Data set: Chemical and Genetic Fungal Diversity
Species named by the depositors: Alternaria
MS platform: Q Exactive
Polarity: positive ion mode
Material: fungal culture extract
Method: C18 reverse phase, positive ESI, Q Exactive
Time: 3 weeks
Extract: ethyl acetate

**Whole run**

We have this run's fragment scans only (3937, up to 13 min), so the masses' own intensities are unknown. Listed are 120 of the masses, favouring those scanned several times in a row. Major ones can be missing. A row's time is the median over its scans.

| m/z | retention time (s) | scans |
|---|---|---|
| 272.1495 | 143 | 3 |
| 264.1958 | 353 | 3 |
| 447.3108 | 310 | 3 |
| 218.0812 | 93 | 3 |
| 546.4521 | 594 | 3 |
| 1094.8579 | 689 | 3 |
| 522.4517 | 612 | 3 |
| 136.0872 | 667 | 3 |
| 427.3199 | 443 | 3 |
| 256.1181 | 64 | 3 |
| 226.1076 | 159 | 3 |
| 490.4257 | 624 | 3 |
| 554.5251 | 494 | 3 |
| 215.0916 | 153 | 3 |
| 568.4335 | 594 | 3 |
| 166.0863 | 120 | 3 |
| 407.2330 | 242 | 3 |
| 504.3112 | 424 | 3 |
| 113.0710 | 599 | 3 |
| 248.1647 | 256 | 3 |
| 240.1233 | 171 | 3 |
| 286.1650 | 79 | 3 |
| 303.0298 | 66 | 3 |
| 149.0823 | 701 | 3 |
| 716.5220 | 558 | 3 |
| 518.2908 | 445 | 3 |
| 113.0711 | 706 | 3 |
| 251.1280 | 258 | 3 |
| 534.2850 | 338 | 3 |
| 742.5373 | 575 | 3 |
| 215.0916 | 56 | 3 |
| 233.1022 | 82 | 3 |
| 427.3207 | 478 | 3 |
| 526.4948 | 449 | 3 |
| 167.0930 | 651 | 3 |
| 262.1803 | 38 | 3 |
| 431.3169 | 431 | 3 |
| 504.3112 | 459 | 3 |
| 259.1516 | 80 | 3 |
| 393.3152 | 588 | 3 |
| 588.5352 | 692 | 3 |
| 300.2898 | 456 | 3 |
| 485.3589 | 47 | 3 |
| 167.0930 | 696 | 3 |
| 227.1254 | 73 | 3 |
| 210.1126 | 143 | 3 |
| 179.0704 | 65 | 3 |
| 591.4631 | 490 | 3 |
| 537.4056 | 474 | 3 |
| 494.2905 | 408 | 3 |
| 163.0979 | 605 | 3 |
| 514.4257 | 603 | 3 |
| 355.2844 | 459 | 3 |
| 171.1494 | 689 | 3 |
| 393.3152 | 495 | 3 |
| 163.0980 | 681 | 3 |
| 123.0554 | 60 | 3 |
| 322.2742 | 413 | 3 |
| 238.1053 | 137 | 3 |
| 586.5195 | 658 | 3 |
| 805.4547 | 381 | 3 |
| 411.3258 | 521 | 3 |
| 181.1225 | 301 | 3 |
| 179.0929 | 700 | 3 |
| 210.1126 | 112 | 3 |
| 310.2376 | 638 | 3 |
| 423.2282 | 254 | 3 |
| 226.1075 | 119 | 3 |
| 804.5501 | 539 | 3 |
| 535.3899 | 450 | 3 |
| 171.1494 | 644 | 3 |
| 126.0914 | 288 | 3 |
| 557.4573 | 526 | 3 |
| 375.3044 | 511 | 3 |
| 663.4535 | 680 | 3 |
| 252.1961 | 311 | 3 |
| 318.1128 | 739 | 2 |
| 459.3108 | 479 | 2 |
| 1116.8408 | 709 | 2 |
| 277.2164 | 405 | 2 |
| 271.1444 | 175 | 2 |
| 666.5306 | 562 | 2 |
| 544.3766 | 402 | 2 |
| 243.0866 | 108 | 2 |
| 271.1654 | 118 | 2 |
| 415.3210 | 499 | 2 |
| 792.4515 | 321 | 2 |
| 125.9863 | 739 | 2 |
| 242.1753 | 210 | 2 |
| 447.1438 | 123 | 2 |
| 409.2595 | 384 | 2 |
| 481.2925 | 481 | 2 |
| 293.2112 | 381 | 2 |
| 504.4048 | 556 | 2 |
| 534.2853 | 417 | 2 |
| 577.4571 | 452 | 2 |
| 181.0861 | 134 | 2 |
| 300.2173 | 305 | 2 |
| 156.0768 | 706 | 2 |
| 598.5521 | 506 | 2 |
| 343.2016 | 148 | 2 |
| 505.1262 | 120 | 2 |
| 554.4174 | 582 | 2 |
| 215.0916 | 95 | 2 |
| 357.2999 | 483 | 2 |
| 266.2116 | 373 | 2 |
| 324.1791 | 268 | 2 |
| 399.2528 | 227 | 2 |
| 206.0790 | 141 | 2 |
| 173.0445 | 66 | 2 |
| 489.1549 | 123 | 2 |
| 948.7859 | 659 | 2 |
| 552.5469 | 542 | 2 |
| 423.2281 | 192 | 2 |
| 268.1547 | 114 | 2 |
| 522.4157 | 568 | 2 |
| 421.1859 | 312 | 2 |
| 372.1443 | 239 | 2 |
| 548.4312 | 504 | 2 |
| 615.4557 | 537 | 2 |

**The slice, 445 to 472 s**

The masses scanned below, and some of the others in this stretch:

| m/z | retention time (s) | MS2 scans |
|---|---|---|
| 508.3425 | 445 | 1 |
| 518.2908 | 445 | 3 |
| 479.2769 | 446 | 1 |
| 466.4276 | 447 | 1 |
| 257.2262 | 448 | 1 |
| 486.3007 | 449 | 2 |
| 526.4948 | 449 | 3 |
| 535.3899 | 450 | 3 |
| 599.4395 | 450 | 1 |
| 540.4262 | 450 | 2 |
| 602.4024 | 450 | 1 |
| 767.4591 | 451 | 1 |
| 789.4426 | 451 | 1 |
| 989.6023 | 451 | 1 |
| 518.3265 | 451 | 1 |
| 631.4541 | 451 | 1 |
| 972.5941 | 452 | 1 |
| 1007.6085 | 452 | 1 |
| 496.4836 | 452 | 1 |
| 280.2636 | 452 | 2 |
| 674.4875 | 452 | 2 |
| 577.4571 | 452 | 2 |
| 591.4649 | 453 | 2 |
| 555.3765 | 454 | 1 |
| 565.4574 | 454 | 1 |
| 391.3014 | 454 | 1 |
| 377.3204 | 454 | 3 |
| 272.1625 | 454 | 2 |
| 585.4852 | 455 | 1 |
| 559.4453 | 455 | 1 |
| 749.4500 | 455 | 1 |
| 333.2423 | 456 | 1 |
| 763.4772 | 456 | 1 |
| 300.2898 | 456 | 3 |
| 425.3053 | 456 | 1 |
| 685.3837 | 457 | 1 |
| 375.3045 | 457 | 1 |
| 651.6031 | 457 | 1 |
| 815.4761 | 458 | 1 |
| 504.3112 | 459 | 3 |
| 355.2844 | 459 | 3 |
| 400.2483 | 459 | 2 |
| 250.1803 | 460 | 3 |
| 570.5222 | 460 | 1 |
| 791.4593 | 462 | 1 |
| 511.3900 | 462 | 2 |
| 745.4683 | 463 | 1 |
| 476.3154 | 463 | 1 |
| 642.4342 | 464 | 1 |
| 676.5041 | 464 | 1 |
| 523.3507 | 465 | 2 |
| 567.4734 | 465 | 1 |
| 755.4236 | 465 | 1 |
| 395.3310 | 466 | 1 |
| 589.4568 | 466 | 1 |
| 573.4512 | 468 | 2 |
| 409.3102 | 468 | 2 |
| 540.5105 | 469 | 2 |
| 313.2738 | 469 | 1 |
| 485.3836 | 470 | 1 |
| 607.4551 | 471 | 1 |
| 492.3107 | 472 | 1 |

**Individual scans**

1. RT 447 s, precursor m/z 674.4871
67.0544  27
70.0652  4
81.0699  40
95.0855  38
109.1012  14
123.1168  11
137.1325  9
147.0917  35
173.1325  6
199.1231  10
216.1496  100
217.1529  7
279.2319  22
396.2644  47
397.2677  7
Low-mass fragments fit 173.1325 C13H17+, 147.0917 C9H11N2+, 137.1325 C10H17+, 123.1168 C9H15+, 109.1012 C8H13+, 95.0855 C7H11+, 81.0699 C6H9+, 67.0544 C5H7+.

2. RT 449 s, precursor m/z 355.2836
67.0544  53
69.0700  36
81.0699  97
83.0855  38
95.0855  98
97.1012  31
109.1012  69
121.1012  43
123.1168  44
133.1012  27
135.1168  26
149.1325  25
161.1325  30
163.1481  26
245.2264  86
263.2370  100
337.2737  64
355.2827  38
C21H39O4+; most likely C21H38O4 as [M+H]+. No structure assigned. (p = 0.97).
Peaks:
67.0544 C5H7+
69.0700 C5H9+
81.0699 C6H9+
83.0855 C6H11+
95.0855 C7H11+
97.1012 C7H13+
109.1012 C8H13+
121.1012 C9H13+
123.1168 C9H15+
133.1012 C10H13+
135.1168 C10H15+
149.1325 C11H17+
161.1325 C12H17+
163.1481 C12H19+ loss of C9H20O4
245.2264 C18H29+
263.2370 C18H31O+ loss of C3H8O3
337.2737 C21H37O3+ loss of H2O
355.2827 precursor

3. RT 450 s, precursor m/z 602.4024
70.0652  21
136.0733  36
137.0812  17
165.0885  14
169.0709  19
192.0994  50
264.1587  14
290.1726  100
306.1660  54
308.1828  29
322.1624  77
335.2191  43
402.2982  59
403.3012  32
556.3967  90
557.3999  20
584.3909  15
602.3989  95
Neutral losses: H2O to 584.3909, CH2O2 to 556.3967. Low-mass fragments fit 137.0812 C5H13O4+, 70.0652 C4H8N+. Commonly read as 70.0652 (proline immonium), though other structures fit.

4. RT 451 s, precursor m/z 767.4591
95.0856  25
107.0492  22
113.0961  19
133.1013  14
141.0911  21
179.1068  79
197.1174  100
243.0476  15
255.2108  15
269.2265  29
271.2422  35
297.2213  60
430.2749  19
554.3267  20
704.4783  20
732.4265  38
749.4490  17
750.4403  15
Neutral losses: H2O to 749.4490. Low-mass fragments fit 141.0911 C8H13O2+, 133.1013 C10H13+, 113.0961 C7H13O+, 107.0492 C7H7O+, 95.0856 C7H11+.

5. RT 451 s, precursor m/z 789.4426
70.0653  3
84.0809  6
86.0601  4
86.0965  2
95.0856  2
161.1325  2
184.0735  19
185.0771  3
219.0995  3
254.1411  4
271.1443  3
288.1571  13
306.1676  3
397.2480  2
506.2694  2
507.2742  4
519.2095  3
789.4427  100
Low-mass fragments fit 161.1325 C12H17+, 95.0856 C7H11+, 86.0965 C5H12N+, 86.0601 C4H8NO+, 84.0809 C5H10N+, 70.0653 C4H8N+. Commonly read as 84.0809 (lysine or pipecolate immonium), 70.0653 (proline immonium), though other structures fit.

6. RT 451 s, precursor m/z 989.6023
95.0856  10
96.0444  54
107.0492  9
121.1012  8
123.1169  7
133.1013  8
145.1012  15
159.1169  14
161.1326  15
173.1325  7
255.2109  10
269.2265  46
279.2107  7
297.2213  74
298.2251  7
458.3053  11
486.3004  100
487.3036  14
Low-mass fragments fit 173.1325 C13H17+, 161.1326 C12H17+, 159.1169 C12H15+, 145.1012 C11H13+, 133.1013 C10H13+, 123.1169 C9H15+, 121.1012 C9H13+, 107.0492 C7H7O+, 96.0444 C5H6NO+, 95.0856 C7H11+.

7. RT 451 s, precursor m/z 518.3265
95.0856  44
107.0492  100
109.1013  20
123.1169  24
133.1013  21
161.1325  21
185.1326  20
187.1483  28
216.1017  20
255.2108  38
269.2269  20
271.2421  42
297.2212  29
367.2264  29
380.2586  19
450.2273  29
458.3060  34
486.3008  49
Neutral losses: CH4O to 486.3008, C2H4O2 to 458.3060. Tentative formulas, best first: C33H44NO4+, score 0.79. Assuming C33H44NO4+: fragments: 486.3008 C32H40NO3+, 458.3060 C31H40NO2+, 380.2586 C25H34NO2+, 367.2264 C24H31O3+, 297.2212 C21H29O+, 271.2421 C20H31+, 269.2269 C20H29+, 255.2108 C19H27+, 216.1017 C13H14NO2+, 187.1483 C14H19+, 185.1326 C14H17+, 161.1325 C12H17+, 133.1013 C10H13+, 123.1169 C9H15+, 109.1013 C8H13+, 107.0492 C7H7O+, 95.0856 C7H11+.

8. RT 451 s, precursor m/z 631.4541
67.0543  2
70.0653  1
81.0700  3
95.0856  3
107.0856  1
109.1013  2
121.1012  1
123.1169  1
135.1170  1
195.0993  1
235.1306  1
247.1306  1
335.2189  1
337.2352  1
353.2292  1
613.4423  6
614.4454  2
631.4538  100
Low-mass fragments fit 135.1170 C10H15+, 123.1169 C9H15+, 121.1012 C9H13+, 109.1013 C8H13+, 107.0856 C8H11+, 95.0856 C7H11+, 81.0700 C6H9+, 70.0653 C4H8N+, 67.0543 C5H7+. Commonly read as 70.0653 (proline immonium), though other structures fit.

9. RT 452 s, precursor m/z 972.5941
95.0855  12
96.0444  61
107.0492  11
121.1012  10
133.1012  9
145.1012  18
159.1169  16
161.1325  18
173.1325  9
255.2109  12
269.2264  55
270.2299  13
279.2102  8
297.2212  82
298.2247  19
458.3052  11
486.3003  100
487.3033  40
Low-mass fragments fit 173.1325 C13H17+, 161.1325 C12H17+, 159.1169 C12H15+, 145.1012 C11H13+, 133.1012 C10H13+, 121.1012 C9H13+, 107.0492 C7H7O+, 96.0444 C5H6NO+, 95.0855 C7H11+.

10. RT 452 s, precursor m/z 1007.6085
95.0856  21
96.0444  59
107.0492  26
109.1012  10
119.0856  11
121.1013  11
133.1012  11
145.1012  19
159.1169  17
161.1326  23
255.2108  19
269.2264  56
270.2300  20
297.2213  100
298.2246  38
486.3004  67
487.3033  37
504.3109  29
Low-mass fragments fit 161.1326 C12H17+, 159.1169 C12H15+, 145.1012 C11H13+, 133.1012 C10H13+, 121.1013 C9H13+, 119.0856 C9H11+, 109.1012 C8H13+, 107.0492 C7H7O+, 96.0444 C5H6NO+, 95.0856 C7H11+.

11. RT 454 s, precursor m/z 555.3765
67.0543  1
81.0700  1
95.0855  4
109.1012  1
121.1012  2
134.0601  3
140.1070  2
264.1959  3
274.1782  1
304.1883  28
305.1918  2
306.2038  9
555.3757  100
Low-mass fragments fit 140.1070 C8H14NO+, 121.1012 C9H13+, 95.0855 C7H11+.

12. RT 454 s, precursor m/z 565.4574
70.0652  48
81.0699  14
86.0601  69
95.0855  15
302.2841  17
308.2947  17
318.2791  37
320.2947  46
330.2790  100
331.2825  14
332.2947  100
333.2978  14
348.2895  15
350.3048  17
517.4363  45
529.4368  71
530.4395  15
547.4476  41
Composition C33H61N2O5+; not identified further. (p = 0.95).
Peaks:
70.0652 C4H8N+
81.0699 C6H9+
86.0601 C4H8NO+
95.0855 C7H11+
302.2841 C21H36N+
308.2947 C20H38NO+
318.2791 C21H36NO+
320.2947 C21H38NO+
330.2790 C22H36NO+
332.2947 C22H38NO+
348.2895 C22H38NO2+
350.3048 C22H40NO2+
517.4363 C32H57N2O3+ loss of CH4O2
529.4368 C33H57N2O3+ loss of 2 H2O
547.4476 C33H59N2O4+ loss of H2O

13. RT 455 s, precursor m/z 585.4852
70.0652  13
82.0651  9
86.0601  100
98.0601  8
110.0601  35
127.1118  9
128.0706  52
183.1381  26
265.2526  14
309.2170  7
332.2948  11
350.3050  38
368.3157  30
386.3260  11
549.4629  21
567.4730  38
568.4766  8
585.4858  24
Composition C33H65N2O6+; not identified further. (p = 0.91).
Peaks:
70.0652 C4H8N+
82.0651 C5H8N+
86.0601 C4H8NO+
98.0601 C5H8NO+
110.0601 C6H8NO+
127.1118 C8H15O+
128.0706 C6H10NO2+
183.1381 C11H19O2+
265.2526 C18H33O+
309.2170 C17H29N2O3+
350.3050 C22H40NO2+
368.3157 C22H42NO3+
386.3260 C22H44NO4+ loss of C11H21NO2
549.4629 C33H61N2O4+ loss of 2 H2O
567.4730 C33H63N2O5+ loss of H2O
585.4858 precursor

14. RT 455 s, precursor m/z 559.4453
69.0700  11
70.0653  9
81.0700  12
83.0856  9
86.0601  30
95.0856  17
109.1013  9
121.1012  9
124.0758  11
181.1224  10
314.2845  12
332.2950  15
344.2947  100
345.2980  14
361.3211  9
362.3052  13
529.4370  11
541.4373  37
Tentative formulas, best first: C34H59N2O4+, score 0.86. If right, neutral C34H58N2O4, [M+H]+. Assuming C34H59N2O4+: peaks explained: 541.4373 C34H57N2O3+, 529.4370 C33H57N2O3+, 362.3052 C23H40NO2+, 361.3211 C23H41N2O+, 344.2947 C23H38NO+, 332.2950 C22H38NO+, 314.2845 C22H36N+, 181.1224 C11H17O2+, 124.0758 C7H10NO+, 121.1012 C9H13+, 109.1013 C8H13+, 95.0856 C7H11+, 86.0601 C4H8NO+, 83.0856 C6H11+, 81.0700 C6H9+, 70.0653 C4H8N+, 69.0700 C5H9+.

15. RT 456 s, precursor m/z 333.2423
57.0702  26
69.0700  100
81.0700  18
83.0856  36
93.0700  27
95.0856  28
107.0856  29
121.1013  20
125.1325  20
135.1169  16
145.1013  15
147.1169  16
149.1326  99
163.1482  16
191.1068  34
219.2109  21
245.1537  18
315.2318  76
Composition C21H33O3+; not identified further. (p = 1.00).
Ranked candidates for C21H32O3 [M+H]+:
0.32 Demethylincisterol A3, CC(C)C(C)C=CC(C)C1CCC2C3=CC(=O)OC3(O)CCC21C
0.05 Fusariumin C, CCC(C)C(C)C=CC(C)C1CCC2=C(C(=O)O)C(=O)CCC21C
0.63 something else
Peaks:
57.0702 C4H9+
69.0700 C5H9+
81.0700 C6H9+
83.0856 C6H11+
93.0700 C7H9+
95.0856 C7H11+
107.0856 C8H11+
121.1013 C9H13+
125.1325 C9H17+
135.1169 C10H15+ loss of C11H18O3
145.1013 C11H13+ loss of C10H20O3
147.1169 C11H15+ loss of C10H18O3
149.1326 C11H17+ loss of C10H16O3
163.1482 C12H19+ loss of C9H14O3
191.1068 C12H15O2+ loss of C9H18O
219.2109 C16H27+ loss of C5H6O3
245.1537 C16H21O2+ loss of C5H12O
315.2318 C21H31O2+ loss of H2O

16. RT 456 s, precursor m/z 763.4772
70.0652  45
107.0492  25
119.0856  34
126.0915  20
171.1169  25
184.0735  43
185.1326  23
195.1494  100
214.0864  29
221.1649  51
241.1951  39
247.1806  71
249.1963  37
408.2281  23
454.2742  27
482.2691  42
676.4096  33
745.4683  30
Neutral losses: H2O to 745.4683. Low-mass fragments fit 171.1169 C13H15+, 126.0915 C7H12NO+, 119.0856 C9H11+, 107.0492 C7H7O+, 70.0652 C4H8N+. Commonly read as 70.0652 (proline immonium), though other structures fit.

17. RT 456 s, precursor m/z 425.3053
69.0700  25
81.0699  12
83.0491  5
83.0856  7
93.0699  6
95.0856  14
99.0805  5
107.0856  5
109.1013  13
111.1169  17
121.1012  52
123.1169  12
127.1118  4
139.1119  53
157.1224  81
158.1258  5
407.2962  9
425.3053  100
Composition C28H41O3+; not identified further. (p = 1.00).
Peaks:
69.0700 C5H9+
81.0699 C6H9+
83.0491 C5H7O+
83.0856 C6H11+
93.0699 C7H9+
95.0856 C7H11+
99.0805 C6H11O+
107.0856 C8H11+
109.1013 C8H13+
111.1169 C8H15+
121.1012 C9H13+
123.1169 C9H15+
127.1118 C8H15O+
139.1119 C9H15O+
157.1224 C9H17O2+
425.3053 precursor

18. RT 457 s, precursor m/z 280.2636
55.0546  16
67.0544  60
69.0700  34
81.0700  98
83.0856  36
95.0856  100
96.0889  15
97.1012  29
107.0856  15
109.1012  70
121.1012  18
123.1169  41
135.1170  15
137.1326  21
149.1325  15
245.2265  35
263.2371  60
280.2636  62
Composition C18H34NO+; not identified further. (p = 1.00). Class: Fatty Acyls.
Peaks:
55.0546 C4H7+
67.0544 C5H7+
69.0700 C5H9+
81.0700 C6H9+ loss of C12H25NO
83.0856 C6H11+ loss of C12H23NO
95.0856 C7H11+ loss of C11H23NO
97.1012 C7H13+ loss of C11H21NO
107.0856 C8H11+ loss of C10H23NO
109.1012 C8H13+ loss of C10H21NO
121.1012 C9H13+ loss of C9H21NO
123.1169 C9H15+ loss of C9H19NO
135.1170 C10H15+ loss of C8H19NO
137.1326 C10H17+ loss of C8H17NO
149.1325 C11H17+ loss of C7H17NO
245.2265 C18H29+ loss of H2O + NH3
263.2371 C18H31O+ loss of NH3
280.2636 precursor

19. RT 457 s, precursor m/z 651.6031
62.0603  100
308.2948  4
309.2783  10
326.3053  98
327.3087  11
Composition C40H79N2O4+; not identified further. (p = 1.00). Class: Organonitrogen compounds.
Peaks:
62.0603 C2H8NO+
308.2948 C20H38NO+
309.2783 C20H37O2+
326.3053 C20H40NO2+

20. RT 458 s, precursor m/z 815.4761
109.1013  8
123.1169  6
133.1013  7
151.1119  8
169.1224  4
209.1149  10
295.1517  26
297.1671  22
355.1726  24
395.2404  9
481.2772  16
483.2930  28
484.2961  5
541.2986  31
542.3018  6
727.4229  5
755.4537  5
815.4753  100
Neutral losses: C2H4O2 to 755.4537. Low-mass fragments fit 169.1224 C10H17O2+, 151.1119 C10H15O+, 133.1013 C10H13+, 123.1169 C9H15+, 109.1013 C8H13+.

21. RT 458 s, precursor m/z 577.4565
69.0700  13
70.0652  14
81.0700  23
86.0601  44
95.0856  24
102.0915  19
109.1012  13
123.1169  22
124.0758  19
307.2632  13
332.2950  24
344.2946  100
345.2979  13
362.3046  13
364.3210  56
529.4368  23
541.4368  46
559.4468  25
Composition C34H61N2O5+; not identified further. (p = 0.99).
Peaks:
69.0700 C5H9+
70.0652 C4H8N+
81.0700 C6H9+
86.0601 C4H8NO+
95.0856 C7H11+
102.0915 C5H12NO+
109.1012 C8H13+
123.1169 C9H15+
124.0758 C7H10NO+
307.2632 C20H35O2+
332.2950 C22H38NO+
344.2946 C23H38NO+
362.3046 C23H40NO2+
364.3210 C23H42NO2+
529.4368 C33H57N2O3+ loss of CH4O2
541.4368 C34H57N2O3+ loss of 2 H2O
559.4468 C34H59N2O4+ loss of H2O

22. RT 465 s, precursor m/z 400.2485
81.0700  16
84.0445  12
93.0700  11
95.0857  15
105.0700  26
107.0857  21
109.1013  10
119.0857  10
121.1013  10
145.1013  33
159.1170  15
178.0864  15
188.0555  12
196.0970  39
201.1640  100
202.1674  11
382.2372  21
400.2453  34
Level 3: C24H33NO4 | [M+H]+ | Altersetin or isomer | CC=CC=CC1C=CC2CC(C)CCC2C1(C)C(O)=C1C(=O)C(C(C)O)N=C1O Alternative with the same formula: CC=CC=CC1C=CC2CC(C)CCC2C1(C)C(=O)c1c(O)[nH]c(C(C)O)c1O. Class: Pyrrolines.
Peaks:
81.0700 C6H9+
84.0445 C4H6NO+
93.0700 C7H9+
95.0857 C7H11+
105.0700 C8H9+
107.0857 C8H11+
109.1013 C8H13+
119.0857 C9H11+
121.1013 C9H13+
145.1013 C11H13+
159.1170 C12H15+
178.0864 C10H12NO2+
196.0970 C10H14NO3+
201.1640 C15H21+ loss of C9H13NO4
382.2372 C24H32NO3+ loss of H2O
400.2453 precursor

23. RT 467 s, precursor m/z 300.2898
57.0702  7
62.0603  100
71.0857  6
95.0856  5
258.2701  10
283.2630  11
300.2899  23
Putatively Palmitoylethanolamide (C18H37NO2, [M+H]+): CCCCCCCCCCCCCCCC(=O)NCCO Branching and double-bond position are not determined by this spectrum. Belongs to Carboximidic acids and derivatives.
Peaks:
57.0702 C4H9+
62.0603 C2H8NO+
71.0857 C5H11+
95.0856 C7H11+
283.2630 C18H35O2+ loss of NH3
300.2899 precursor

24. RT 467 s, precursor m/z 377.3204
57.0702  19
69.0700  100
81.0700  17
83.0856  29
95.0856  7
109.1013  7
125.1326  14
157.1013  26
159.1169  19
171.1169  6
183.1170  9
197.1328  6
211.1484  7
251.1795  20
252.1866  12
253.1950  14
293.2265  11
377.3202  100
Composition C28H41+; not identified further. (p = 1.00). Class: Steroids and steroid derivatives.
Peaks:
57.0702 C4H9+
69.0700 C5H9+
81.0700 C6H9+
83.0856 C6H11+
95.0856 C7H11+
109.1013 C8H13+
125.1326 C9H17+
157.1013 C12H13+
159.1169 C12H15+
171.1169 C13H15+
183.1170 C14H15+ loss of C14H26
197.1328 C15H17+ loss of C13H24
211.1484 C16H19+ loss of C12H22
251.1795 C19H23+ loss of C9H18
252.1866 C19H24+•
253.1950 C19H25+ loss of C9H16
293.2265 C22H29+ loss of C6H12
377.3202 precursor

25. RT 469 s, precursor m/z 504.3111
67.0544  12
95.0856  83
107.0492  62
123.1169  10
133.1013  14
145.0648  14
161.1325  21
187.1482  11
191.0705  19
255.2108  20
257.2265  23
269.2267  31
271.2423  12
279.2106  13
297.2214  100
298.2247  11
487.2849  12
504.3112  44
Composition C32H42NO4+; not identified further. (p = 0.99).
Peaks:
67.0544 C5H7+
95.0856 C7H11+
107.0492 C7H7O+
123.1169 C9H15+
133.1013 C10H13+
145.0648 C10H9O+
161.1325 C12H17+
187.1482 C14H19+
191.0705 C11H11O3+
255.2108 C19H27+
257.2265 C19H29+
269.2267 C20H29+
271.2423 C20H31+
279.2106 C21H27+
297.2214 C21H29O+
487.2849 C32H39O4+ loss of NH3
504.3112 precursor

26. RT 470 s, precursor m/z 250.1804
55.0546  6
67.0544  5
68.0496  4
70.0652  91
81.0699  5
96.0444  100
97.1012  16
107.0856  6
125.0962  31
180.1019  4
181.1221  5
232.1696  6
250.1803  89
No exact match. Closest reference: *N1C=CCC1 with * = one 11:1;O3 acyl chain ([M+H-H2O]+ 266.1751), shifted by -15.9949 (-O). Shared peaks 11, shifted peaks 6. Ion formula C15H24NO2+. The link is tentative.
Peaks:
55.0546 C4H7+ loss of C11H17NO2
67.0544 C5H7+ loss of C10H17NO2
68.0496 C4H6N+ loss of C11H18O2
70.0652 C4H8N+ loss of C11H16O2
81.0699 C6H9+ loss of C9H15NO2
96.0444 C5H6NO+ loss of C10H18O
97.1012 C7H13+ loss of C8H11NO2
107.0856 C8H11+ loss of C7H13NO2
125.0962 C8H13O+ loss of C7H11NO
180.1019 C10H14NO2+ loss of C5H10
181.1221 C11H17O2+ loss of C4H7N
232.1696 C15H22NO+ loss of H2O
250.1803 precursor

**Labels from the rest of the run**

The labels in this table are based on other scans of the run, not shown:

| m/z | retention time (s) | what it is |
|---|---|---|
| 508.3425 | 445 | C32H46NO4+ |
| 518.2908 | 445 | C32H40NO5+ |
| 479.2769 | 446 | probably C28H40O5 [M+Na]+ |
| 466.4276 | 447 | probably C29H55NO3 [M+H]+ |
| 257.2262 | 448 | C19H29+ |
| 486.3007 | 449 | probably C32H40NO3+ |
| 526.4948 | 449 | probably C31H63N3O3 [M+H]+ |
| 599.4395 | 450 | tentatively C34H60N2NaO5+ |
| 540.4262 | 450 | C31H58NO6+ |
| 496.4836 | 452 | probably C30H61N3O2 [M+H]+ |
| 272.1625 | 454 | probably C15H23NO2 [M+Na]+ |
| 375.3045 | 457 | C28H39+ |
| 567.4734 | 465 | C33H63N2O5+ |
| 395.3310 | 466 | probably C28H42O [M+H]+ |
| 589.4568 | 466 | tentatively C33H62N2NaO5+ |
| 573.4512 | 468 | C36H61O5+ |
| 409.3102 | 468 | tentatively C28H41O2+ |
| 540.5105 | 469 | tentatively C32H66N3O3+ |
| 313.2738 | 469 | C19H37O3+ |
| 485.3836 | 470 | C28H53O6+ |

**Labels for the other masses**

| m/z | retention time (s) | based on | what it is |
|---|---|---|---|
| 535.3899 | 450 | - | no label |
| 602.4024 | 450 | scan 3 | no label |
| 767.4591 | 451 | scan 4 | no label |
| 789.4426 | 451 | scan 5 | no label |
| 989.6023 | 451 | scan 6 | no label |
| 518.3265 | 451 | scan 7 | no label |
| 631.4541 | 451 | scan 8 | no label |
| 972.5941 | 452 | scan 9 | no label |
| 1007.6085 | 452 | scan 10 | no label |
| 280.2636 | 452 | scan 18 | C18H34NO+ |
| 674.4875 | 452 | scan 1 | no label |
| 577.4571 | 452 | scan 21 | C34H61N2O5+ |
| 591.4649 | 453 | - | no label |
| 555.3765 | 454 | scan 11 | no label |
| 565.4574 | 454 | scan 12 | C33H61N2O5+ |
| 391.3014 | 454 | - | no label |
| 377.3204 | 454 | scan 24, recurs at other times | C28H41+ (perhaps background, or a peak's tail) |
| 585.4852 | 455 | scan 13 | C33H65N2O6+ |
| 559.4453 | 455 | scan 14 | no label |
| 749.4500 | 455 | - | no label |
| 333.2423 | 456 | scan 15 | C21H33O3+ |
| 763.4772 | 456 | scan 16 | no label |
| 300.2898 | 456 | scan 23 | putatively Palmitoylethanolamide or an isomer, C18H37NO2 [M+H]+ |
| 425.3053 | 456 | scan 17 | C28H41O3+ |
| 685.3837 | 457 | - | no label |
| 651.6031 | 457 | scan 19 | C40H79N2O4+ |
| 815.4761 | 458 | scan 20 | no label |
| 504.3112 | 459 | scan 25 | C32H42NO4+ |
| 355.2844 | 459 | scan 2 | probably C21H38O4 [M+H]+ |
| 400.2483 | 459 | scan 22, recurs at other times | tentatively Altersetin or an isomer, C24H33NO4 [M+H]+ (perhaps background, or a peak's tail) |
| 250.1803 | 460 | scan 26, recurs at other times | C15H24NO2+ (perhaps background, or a peak's tail) |
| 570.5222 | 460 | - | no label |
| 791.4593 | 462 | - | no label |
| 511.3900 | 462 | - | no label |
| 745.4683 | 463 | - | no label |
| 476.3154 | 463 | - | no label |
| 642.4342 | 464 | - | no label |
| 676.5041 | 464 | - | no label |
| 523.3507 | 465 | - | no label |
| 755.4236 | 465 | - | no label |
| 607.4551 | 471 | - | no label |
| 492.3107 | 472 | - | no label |